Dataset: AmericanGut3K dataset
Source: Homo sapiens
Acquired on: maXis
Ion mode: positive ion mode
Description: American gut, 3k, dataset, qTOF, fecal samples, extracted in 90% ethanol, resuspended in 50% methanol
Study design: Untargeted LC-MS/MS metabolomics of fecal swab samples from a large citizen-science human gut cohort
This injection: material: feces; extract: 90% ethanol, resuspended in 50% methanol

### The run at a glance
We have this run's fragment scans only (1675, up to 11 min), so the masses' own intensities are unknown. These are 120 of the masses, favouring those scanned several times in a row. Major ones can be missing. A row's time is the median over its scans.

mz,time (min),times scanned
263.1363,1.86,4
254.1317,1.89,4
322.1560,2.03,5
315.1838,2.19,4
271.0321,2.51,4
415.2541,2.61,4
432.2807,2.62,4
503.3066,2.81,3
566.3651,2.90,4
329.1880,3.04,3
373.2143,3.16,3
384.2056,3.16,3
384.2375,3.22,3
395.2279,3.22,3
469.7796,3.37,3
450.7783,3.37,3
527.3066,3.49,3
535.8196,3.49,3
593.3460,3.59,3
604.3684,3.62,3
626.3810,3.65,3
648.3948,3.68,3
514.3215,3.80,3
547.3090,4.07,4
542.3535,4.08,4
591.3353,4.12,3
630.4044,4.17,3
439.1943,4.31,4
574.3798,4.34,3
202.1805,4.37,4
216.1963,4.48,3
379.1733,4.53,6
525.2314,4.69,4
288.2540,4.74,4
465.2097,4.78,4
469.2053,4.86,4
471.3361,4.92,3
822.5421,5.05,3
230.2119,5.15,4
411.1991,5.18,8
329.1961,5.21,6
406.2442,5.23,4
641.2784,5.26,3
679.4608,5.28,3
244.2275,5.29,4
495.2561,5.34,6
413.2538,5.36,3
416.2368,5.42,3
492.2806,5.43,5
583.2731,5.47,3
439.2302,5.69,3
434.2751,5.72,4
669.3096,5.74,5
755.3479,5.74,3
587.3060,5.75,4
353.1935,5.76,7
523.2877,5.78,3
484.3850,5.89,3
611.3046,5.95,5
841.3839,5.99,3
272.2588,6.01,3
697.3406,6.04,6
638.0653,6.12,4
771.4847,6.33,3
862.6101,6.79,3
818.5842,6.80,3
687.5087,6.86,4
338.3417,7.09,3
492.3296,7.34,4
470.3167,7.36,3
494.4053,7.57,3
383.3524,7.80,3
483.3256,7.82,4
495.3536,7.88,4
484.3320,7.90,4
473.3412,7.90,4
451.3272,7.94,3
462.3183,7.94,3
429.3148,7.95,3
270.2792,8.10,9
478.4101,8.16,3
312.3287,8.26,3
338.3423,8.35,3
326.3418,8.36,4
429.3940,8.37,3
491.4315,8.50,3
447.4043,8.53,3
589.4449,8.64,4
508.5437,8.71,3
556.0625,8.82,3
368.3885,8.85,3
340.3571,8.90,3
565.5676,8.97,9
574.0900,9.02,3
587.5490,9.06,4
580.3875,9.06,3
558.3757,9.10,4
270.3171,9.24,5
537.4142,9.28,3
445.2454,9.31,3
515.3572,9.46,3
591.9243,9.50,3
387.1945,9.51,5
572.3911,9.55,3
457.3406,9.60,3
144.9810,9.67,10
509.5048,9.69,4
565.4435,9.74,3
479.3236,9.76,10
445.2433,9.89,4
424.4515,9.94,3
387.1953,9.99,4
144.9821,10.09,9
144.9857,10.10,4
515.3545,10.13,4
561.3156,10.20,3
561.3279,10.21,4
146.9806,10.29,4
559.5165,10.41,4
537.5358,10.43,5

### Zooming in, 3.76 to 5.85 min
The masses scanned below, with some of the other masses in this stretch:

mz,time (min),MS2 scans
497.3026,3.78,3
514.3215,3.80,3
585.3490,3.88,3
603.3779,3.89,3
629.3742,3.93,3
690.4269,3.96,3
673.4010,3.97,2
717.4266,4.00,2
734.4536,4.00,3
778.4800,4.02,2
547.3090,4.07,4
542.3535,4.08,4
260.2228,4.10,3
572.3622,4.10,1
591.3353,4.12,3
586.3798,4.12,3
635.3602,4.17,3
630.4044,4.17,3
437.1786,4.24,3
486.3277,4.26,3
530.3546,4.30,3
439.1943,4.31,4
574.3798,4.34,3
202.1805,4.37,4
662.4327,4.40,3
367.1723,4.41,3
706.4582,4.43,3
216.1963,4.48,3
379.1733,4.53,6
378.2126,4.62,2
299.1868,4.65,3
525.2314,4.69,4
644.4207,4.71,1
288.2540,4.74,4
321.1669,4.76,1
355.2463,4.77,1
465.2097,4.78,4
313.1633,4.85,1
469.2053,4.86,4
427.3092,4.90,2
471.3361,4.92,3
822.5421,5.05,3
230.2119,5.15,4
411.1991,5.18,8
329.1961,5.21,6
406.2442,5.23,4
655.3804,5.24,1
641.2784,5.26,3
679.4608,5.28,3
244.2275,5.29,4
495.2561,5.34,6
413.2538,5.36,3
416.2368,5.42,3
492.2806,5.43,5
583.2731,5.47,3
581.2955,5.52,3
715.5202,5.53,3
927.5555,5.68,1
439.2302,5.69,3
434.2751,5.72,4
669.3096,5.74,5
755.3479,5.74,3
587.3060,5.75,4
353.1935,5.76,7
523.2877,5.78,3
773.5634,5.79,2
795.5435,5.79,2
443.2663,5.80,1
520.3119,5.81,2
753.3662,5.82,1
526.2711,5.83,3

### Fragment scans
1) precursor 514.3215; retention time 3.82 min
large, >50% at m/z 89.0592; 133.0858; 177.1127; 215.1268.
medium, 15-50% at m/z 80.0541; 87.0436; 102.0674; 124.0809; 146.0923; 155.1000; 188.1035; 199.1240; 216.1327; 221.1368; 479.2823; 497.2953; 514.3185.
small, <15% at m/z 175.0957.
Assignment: Likely formula C23H44O11 ([M+NH4]+, ion C23H48NO11+).
Annotated peaks: 514.3185 precursor; 497.2953 C23H45O11+; 479.2823 C23H43O10+; 221.1368 C10H21O5+; 215.1268 C11H19O4+; 175.0957 C8H15O4+; 89.0592 C4H9O2+; 87.0436 C4H7O2+
Possible structures for C23H44O11 [M+NH4]+ (probability): O=C(O)CCCCCCCC(=O)OCCOCCOCCOCCOCCOCCOCCO (in silico) (0.18); not listed (0.82)

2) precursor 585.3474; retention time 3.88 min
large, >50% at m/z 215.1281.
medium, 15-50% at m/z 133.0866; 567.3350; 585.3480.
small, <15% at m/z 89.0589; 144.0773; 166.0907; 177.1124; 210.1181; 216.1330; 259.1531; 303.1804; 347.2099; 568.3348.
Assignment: Likely formula C27H52O13 ([M+H]+, ion C27H53O13+).
Annotated peaks: 585.3480 precursor; 567.3350 C27H51O12+; 303.1804 C15H27O6+; 259.1531 C13H23O5+; 215.1281 C11H19O4+; 89.0589 C4H9O2+
Possible structures for C27H52O13 [M+H]+ (probability): O=C(O)CCCCCCCC(=O)OCCOCCOCCOCCOCCOCCOCCOCCOCCO (in silico) (0.17); O=C(CCCCCCCC(=O)OCCOCCOCCOCCOCCO)OCCOCCOCCOCCO (in silico) (0.04); not listed (0.79)

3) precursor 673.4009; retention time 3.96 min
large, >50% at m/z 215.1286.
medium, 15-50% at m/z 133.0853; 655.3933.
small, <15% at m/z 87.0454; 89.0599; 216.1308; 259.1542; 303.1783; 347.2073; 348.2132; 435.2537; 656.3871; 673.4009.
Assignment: Likely formula C31H60O15 ([M+H]+, ion C31H61O15+).
Annotated peaks: 673.4009 precursor; 347.2073 C17H31O7+; 303.1783 C15H27O6+; 259.1542 C13H23O5+; 215.1286 C11H19O4+; 89.0599 C4H9O2+
Possible structures for C31H60O15 [M+H]+ (probability): O=C(O)CCCCCCCC(=O)OCCOCCOCCOCCOCCOCCOCCOCCOCCOCCOCCO (in silico) (0.22); not listed (0.78)

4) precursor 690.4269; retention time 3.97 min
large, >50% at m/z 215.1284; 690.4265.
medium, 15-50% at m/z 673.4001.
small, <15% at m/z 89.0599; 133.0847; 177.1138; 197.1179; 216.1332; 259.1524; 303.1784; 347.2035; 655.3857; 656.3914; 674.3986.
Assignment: Comes out with scan 3, and the two masses fit one molecule, C31H60O15, as [M+H]+ there and [M+NH4]+ here. That would make the ion C31H64NO15+.
Annotated peaks: 690.4265 precursor; 674.3986 C30H60NO15+; 673.4001 C31H61O15+; 655.3857 C31H59O14+; 347.2035 C17H31O7+; 303.1784 C15H27O6+; 259.1524 C13H23O5+; 215.1284 C11H19O4+; 197.1179 C11H17O3+; 89.0599 C4H9O2+
Possible structures for C31H60O15 [M+NH4]+ (probability): O=C(O)CCCCCCCC(=O)OCCOCCOCCOCCOCCOCCOCCOCCOCCOCCOCCO (in silico) (0.19); not listed (0.81)

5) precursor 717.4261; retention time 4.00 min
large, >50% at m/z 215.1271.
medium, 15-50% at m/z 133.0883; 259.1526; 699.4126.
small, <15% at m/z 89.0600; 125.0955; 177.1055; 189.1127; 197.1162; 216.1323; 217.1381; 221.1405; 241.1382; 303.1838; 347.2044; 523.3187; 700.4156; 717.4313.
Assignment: Likely formula C33H64O16 ([M+H]+, ion C33H65O16+).
Annotated peaks: 717.4313 precursor; 699.4126 C33H63O15+; 347.2044 C17H31O7+; 259.1526 C13H23O5+; 215.1271 C11H19O4+; 197.1162 C11H17O3+; 189.1127 C9H17O4+; 125.0955 C8H13O+; 89.0600 C4H9O2+
Possible structures for C33H64O16 [M+H]+ (probability): O=C(O)CCCCCCCC(=O)OCCOCCOCCOCCOCCOCCOCCOCCOCCOCCOCCOCCO (in silico) (0.21); not listed (0.79)

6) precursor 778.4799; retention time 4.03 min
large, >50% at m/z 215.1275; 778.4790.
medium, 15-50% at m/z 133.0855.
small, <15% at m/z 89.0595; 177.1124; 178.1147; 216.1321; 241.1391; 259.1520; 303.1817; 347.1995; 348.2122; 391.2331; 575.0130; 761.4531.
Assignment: Likely formula C35H68O17 ([M+NH4]+, ion C35H72NO17+).
Annotated peaks: 778.4790 precursor; 761.4531 C35H69O17+; 391.2331 C19H35O8+; 347.1995 C24H27O2+; 303.1817 C18H25NO3+•; 259.1520 C13H23O5+; 215.1275 C11H19O4+; 89.0595 C4H9O2+
Possible structures for C35H68O17 [M+NH4]+ (probability): O=C(O)CCCCCCCC(=O)OCCOCCOCCOCCOCCOCCOCCOCCOCCOCCOCCOCCOCCO (in silico) (0.20); not listed (0.80)

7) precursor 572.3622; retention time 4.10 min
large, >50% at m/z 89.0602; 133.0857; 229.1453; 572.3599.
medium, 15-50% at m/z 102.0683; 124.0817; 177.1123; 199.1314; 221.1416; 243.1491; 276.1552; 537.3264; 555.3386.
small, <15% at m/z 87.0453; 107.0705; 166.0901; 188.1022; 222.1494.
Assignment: The ion is C26H54NO12+.
Annotated peaks: 572.3599 precursor; 555.3386 C26H51O12+; 537.3264 C26H49O11+; 229.1453 C15H19NO+•; 222.1494 C13H20NO2+; 221.1416 C13H19NO2+•; 199.1314 C11H19O3+; 107.0705 C4H11O3+; 89.0602 C4H9O2+

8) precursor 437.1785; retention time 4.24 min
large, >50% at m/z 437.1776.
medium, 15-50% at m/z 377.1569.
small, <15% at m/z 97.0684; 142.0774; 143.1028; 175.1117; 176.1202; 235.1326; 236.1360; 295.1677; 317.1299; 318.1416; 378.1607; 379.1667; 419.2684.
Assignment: Likely formula C20H30O9 ([M+Na]+, ion C20H30NaO9+). Class: Carboxylic acids and derivatives.
Annotated peaks: 437.1776 precursor; 377.1569 C18H26NaO7+; 295.1677 C18H24NaO2+; 235.1326 C14H19O3+; 175.1117 C12H15O+
Possible structures for C20H30O9 [M+Na]+ (probability): C=C(CCOC(C)=O)CC1CC(OC(C)=O)C(OC(C)=O)C(CCOC(C)=O)O1 (0.11); CC(=O)OC(C)CC(CC(CC1CC2CC(CC(=O)O2)O1)OC(C)=O)OC(C)=O (in silico) (0.09); CC(=O)OC(C)CC(CC(CC1CC(OC(C)=O)C=CO1)OC(C)=O)OC(C)=O (in silico) (0.05); C=CC(CC(COC(C)=O)OC(C)=O)OC(C=C)CC(COC(C)=O)OC(C)=O (0.04); not listed (0.71)

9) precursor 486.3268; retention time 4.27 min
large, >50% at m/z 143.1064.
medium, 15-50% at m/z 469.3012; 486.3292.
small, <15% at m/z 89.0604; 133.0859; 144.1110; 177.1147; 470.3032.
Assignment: Likely formula C22H44O10 ([M+NH4]+, ion C22H48NO10+).
Annotated peaks: 486.3292 precursor; 469.3012 C22H45O10+; 143.1064 C8H15O2+; 89.0604 C4H9O2+
Possible structures for C22H44O10 [M+NH4]+ (probability): CCCCCC(=O)OCCOCCOCCOCCOCCOCCOCCOCCO (0.45); not listed (0.55)

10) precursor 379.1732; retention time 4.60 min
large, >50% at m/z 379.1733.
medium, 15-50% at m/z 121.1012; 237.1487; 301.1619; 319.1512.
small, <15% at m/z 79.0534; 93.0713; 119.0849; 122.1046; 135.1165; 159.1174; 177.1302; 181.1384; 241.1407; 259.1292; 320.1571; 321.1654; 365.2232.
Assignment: Likely formula C18H28O7 ([M+Na]+, ion C18H28NaO7+). Class: Carboxylic acids and derivatives.
Annotated peaks: 379.1733 precursor; 321.1654 C16H26NaO5+; 319.1512 C16H24NaO5+; 259.1292 C14H20NaO3+; 241.1407 C11H22NaO4+; 237.1487 C14H21O3+; 159.1174 C12H15+; 135.1165 C10H15+; 121.1012 C9H13+; 119.0849 C9H11+; 79.0534 C6H7+

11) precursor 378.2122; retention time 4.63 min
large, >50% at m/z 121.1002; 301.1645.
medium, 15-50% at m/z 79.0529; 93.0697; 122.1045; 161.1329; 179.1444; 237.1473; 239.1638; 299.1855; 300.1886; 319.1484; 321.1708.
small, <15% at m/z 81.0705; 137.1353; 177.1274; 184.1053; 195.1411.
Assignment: Likely formula C17H28O8 ([M+NH4]+, ion C17H32NO8+). Class: Carboxylic acids and derivatives.
Annotated peaks: 301.1645 C15H25O6+; 299.1855 C16H27O5+; 239.1638 C14H23O3+; 237.1473 C14H21O3+; 177.1274 C12H17O+; 161.1329 C12H17+; 121.1002 C9H13+; 93.0697 C7H9+; 81.0705 C6H9+
Possible structures for C17H28O8 [M+NH4]+ (probability): [5-acetyloxy-3,3-bis(2-acetyloxyethyl)pentyl] acetate, CC(=O)OCCC(CCOC(C)=O)(CCOC(C)=O)CCOC(C)=O (0.14); 4,6,8-triacetyloxynonan-2-yl acetate, CC(=O)OC(C)CC(CC(CC(C)OC(C)=O)OC(C)=O)OC(C)=O (0.11); [(2R,3R,4R,5S)-3,4,5-triacetyloxynonan-2-yl] acetate, CCCCC(OC(C)=O)C(OC(C)=O)C(OC(C)=O)C(C)OC(C)=O (0.06); CC(=O)OCC(CCCCCC(COC(C)=O)OC(C)=O)OC(C)=O (in silico) (0.03); not listed (0.66)

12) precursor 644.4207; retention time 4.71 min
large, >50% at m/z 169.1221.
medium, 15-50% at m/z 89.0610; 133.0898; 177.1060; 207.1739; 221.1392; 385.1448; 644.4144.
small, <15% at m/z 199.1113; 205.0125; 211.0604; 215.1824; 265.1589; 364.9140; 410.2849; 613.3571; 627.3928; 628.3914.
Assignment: Tentative composition C30H62NO13+.
Annotated peaks: 644.4144 precursor; 628.3914 C29H58NO13+; 627.3928 C30H59O13+; 265.1589 C19H21O+; 221.1392 C10H21O5+; 211.0604 C10H11O5+; 207.1739 C14H23O+; 199.1113 C14H15O+; 169.1221 C10H17O2+
Possible structures (probability): C1CCC(OCCOCCOCCOCCOCCOCCOCCOCCOCCOCCOC2CCCCO2)OC1 as [M+NH4]+ (0.15); CC(C)OCCOCCOCCOCCOCCOCCOCCOCCOCCOCCOCCNC(=O)OC(C)(C)C as [M+H]+ (0.06); not listed (0.79)

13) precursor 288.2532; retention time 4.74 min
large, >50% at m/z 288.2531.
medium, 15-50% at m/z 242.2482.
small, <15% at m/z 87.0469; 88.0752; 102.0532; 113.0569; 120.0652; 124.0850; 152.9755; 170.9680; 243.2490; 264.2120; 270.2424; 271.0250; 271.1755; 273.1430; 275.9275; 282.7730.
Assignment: Likely formula C16H33NO3 ([M+H]+, ion C16H34NO3+). This scan alone may not settle the call.
Annotated peaks: 288.2531 precursor; 270.2424 C16H32NO2+; 242.2482 C15H32NO+; 120.0652 C4H10NO3+; 88.0752 C4H10NO+

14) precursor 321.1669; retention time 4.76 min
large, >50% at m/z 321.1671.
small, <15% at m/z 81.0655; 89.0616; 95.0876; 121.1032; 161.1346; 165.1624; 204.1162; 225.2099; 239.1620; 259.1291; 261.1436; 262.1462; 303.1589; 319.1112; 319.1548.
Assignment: The ion is C16H26NaO5+. Possibly formed in the source.

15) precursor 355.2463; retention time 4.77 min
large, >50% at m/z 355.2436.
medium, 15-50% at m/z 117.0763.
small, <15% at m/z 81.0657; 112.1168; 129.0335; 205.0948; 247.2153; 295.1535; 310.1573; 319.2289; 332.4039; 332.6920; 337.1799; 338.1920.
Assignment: Tentative composition C18H36NaO5+. Another ion of the same compound would help confirm this.

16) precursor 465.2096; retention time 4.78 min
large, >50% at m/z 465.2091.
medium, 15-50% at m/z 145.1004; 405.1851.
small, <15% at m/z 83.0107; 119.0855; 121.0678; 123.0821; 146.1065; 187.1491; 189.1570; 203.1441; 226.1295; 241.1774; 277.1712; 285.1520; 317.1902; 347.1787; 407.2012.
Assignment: Tentative composition C22H34NaO9+.

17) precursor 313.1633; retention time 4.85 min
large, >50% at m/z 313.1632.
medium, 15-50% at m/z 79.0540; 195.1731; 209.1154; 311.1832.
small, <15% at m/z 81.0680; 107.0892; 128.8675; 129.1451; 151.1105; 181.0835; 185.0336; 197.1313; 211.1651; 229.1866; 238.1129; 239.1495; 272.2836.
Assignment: Tentative composition C14H26NaO6+. This scan alone may not settle the call.

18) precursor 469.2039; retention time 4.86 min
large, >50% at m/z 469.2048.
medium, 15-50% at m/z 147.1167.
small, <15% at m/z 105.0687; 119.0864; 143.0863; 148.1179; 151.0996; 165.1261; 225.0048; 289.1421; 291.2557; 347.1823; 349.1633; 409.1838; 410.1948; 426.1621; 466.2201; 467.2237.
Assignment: Tentative composition C21H34NaO10+.
Annotated peaks: 469.2048 precursor; 410.1948 C21H30O8+•; 289.1421 C15H22NaO4+; 165.1261 C11H17O+; 147.1167 C11H15+; 143.0863 C11H11+; 105.0687 C8H9+

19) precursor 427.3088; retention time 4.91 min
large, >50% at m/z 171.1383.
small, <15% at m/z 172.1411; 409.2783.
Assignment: By mass alone: 171.1383 C10H19O2+. Tentative formulas, best first: C22H43N4O2S+ 0.12; C23H44N2O3P+ 0.08.

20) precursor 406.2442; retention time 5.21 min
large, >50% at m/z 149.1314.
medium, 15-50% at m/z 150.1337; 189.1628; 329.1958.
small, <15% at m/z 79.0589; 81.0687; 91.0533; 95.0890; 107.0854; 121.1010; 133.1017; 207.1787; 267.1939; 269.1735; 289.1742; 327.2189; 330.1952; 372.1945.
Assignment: Likely formula C19H32O8 ([M+NH4]+, ion C19H36NO8+). Class: Carboxylic acids and derivatives.
Annotated peaks: 329.1958 C17H29O6+; 269.1735 C15H25O4+; 267.1939 C16H27O3+; 189.1628 C14H21+; 149.1314 C11H17+; 121.1010 C9H13+; 107.0854 C8H11+; 91.0533 C7H7+; 81.0687 C6H9+

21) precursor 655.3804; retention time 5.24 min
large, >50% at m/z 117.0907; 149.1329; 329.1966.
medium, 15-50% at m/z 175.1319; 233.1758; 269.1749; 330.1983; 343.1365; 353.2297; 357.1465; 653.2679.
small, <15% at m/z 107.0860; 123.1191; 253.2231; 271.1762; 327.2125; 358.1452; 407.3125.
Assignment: Tentative composition C36H56NaO9+.
Annotated peaks: 329.1966 C17H29O6+; 327.2125 C16H32NaO5+; 269.1749 C15H25O4+; 175.1319 C9H19O3+; 149.1329 C11H17+; 117.0907 C6H13O2+; 107.0860 C8H11+

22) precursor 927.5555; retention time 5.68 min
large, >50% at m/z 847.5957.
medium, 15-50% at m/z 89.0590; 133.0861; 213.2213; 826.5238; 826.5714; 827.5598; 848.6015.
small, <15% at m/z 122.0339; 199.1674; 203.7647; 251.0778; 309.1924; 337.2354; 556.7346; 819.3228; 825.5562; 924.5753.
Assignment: By mass alone: 122.0339 C5H4N3O+, 89.0590 C4H9O2+.

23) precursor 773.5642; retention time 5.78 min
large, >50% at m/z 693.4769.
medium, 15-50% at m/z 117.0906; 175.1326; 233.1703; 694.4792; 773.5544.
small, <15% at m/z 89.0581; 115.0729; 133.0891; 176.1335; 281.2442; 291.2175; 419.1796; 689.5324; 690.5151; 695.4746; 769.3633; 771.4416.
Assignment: Tentatively CC(O)COC(C)COC(C)COC(C)COC(C)COC(C)COC(C)COC(C)COC(C)COC(C)COC(C)COC(C)COC(C)CO (C39H80O14, [M+H]+). This scan alone may not settle the call.
Annotated peaks: 773.5544 precursor; 693.4769 C36H69O12+; 291.2175 C15H31O5+; 175.1326 C9H19O3+; 117.0906 C6H13O2+
Possible structures for C39H80O14 [M+H]+ (probability): CC(O)COC(C)COC(C)COC(C)COC(C)COC(C)COC(C)COC(C)COC(C)COC(C)COC(C)COC(C)COC(C)CO (0.67); not listed (0.33)

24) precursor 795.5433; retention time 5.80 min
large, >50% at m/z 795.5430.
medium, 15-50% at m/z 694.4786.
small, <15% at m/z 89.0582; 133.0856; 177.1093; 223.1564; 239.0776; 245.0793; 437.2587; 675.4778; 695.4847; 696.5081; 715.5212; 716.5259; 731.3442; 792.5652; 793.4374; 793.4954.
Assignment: Comes out with scan 23, and the two masses fit one molecule, C39H80O14, as [M+H]+ there and [M+Na]+ here. That would make the ion C39H80NaO14+.

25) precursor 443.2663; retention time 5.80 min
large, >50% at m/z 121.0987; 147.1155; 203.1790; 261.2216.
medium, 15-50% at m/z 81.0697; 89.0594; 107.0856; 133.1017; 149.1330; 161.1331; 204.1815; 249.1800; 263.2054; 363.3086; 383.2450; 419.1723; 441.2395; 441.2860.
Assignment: Tentative composition C23H39O8+. This scan alone may not settle the call.

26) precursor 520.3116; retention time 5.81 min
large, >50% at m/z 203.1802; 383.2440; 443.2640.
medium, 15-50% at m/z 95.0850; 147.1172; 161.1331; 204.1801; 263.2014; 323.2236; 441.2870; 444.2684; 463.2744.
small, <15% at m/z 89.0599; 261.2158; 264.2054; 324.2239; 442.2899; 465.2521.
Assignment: The ion is C25H46NO10+. This scan alone may not settle the call.
Annotated peaks: 443.2640 C23H39O8+; 442.2899 C24H42O7+•; 323.2236 C22H29NO+•; 263.2014 C17H27O2+; 203.1802 C15H23+; 161.1331 C12H17+; 147.1172 C11H15+; 95.0850 C7H11+; 89.0599 C4H9O2+

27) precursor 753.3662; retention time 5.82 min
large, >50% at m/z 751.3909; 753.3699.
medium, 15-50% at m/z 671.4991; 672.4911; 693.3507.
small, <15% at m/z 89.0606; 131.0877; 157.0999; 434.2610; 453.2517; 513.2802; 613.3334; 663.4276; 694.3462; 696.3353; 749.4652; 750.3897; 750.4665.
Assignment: Tentative composition C36H58NaO15+. This scan alone may not settle the call.

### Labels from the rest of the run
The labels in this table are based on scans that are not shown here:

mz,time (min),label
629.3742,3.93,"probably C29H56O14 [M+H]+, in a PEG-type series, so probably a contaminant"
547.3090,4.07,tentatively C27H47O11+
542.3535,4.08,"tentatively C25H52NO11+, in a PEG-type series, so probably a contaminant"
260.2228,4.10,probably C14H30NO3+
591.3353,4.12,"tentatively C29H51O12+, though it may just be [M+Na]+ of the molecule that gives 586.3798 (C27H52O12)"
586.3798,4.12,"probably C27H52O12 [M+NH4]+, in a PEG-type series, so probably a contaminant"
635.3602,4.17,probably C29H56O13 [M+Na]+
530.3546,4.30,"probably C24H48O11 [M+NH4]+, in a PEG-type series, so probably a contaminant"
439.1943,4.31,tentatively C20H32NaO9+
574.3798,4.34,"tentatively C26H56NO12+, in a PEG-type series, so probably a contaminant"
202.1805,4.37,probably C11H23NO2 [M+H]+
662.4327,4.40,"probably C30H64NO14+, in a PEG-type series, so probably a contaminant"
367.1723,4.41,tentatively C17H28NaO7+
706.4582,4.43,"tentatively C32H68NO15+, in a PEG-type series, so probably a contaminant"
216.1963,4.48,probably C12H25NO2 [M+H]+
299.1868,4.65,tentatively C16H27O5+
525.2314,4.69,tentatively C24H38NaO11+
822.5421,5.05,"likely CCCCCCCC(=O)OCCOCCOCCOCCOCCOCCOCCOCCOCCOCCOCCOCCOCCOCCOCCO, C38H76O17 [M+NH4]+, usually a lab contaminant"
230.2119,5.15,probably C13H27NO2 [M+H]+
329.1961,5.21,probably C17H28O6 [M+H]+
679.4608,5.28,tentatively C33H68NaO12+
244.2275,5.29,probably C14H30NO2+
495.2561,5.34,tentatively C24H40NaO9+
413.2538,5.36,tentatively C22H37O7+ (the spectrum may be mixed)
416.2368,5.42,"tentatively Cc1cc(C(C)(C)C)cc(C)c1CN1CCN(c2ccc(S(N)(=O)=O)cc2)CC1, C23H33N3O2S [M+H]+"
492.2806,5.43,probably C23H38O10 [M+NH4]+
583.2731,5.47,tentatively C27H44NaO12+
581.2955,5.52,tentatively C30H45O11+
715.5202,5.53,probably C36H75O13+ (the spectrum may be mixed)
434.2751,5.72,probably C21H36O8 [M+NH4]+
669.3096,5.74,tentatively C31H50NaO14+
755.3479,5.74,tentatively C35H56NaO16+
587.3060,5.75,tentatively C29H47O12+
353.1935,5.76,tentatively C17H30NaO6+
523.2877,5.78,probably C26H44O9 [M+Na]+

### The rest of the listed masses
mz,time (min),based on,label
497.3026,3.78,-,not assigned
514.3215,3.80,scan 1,probably C23H44O11 [M+NH4]+
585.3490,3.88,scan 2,"probably C27H52O13 [M+H]+, in a PEG-type series, so probably a contaminant"
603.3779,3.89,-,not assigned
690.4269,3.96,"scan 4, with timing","probably [M+NH4]+ of the molecule that gives 673.4010 (C31H60O15), in a PEG-type series, so probably a contaminant"
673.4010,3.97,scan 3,"probably C31H60O15 [M+H]+, in a PEG-type series, so probably a contaminant"
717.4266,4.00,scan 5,"probably C33H64O16 [M+H]+, in a PEG-type series, so probably a contaminant"
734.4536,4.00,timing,"probably [M+NH4]+ of the molecule that gives 717.4266 (C33H64O16), in a PEG-type series, so probably a contaminant"
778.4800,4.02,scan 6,"probably C35H68O17 [M+NH4]+, in a PEG-type series, so probably a contaminant"
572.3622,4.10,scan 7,C26H54NO12+
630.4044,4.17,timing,probably [M+NH4]+ of the molecule that gives 635.3602 (C29H56O13)
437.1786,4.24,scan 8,probably C20H30O9 [M+Na]+
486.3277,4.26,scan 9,"probably C22H44O10 [M+NH4]+, in a PEG-type series, so probably a contaminant"
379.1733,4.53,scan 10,probably C18H28O7 [M+Na]+
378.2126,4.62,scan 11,probably C17H28O8 [M+NH4]+
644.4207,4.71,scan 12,tentatively C30H62NO13+
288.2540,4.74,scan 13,probably C16H33NO3 [M+H]+
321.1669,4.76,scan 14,probably C16H26NaO5+
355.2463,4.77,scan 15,tentatively C18H36NaO5+
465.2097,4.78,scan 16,tentatively C22H34NaO9+
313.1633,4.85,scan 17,tentatively C14H26NaO6+
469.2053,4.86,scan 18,tentatively C21H34NaO10+
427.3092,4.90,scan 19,not assigned
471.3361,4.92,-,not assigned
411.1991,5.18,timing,probably [M+Na]+ of the molecule that gives 406.2442 (C19H32O8)
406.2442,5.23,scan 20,probably C19H32O8 [M+NH4]+
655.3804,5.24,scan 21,tentatively C36H56NaO9+
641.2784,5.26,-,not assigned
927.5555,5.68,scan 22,not assigned
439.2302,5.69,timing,probably [M+Na]+ of the molecule that gives 434.2751 (C21H36O8)
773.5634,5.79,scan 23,"tentatively CC(O)COC(C)COC(C)COC(C)COC(C)COC(C)COC(C)COC(C)COC(C)COC(C)COC(C)COC(C)COC(C)CO, C39H80O14 [M+H]+, usually a lab contaminant"
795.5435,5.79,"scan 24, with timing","probably [M+Na]+ of the molecule that gives 773.5634 (C39H80O14), usually a lab contaminant"
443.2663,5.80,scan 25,tentatively C23H39O8+
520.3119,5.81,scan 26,probably C25H46NO10+
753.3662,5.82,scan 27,tentatively C36H58NaO15+
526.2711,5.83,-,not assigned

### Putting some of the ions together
- At 3.97 min, 2 masses probably come from one molecule, C31H60O15, in a PEG-type series, so probably a contaminant: 673.4010 [M+H]+ and 690.4269 [M+NH4]+.
- At 4.00 min, 2 masses probably come from one molecule, C33H64O16, in a PEG-type series, so probably a contaminant: 717.4266 [M+H]+ and 734.4536 [M+NH4]+.
- At 4.17 min, 2 masses probably come from one molecule, C29H56O13: 635.3602 [M+Na]+ and 630.4044 [M+NH4]+.
- At 5.23 min, 2 masses probably come from one molecule, C19H32O8: 406.2442 [M+NH4]+ and 411.1991 [M+Na]+.
- At 5.72 min, 2 masses probably come from one molecule, C21H36O8: 434.2751 [M+NH4]+ and 439.2302 [M+Na]+.
- At 5.79 min, 2 masses probably come from one molecule, tentatively CC(O)COC(C)COC(C)COC(C)COC(C)COC(C)COC(C)COC(C)COC(C)COC(C)COC(C)COC(C)COC(C)CO (C39H80O14), usually a lab contaminant: 773.5634 [M+H]+ and 795.5435 [M+Na]+.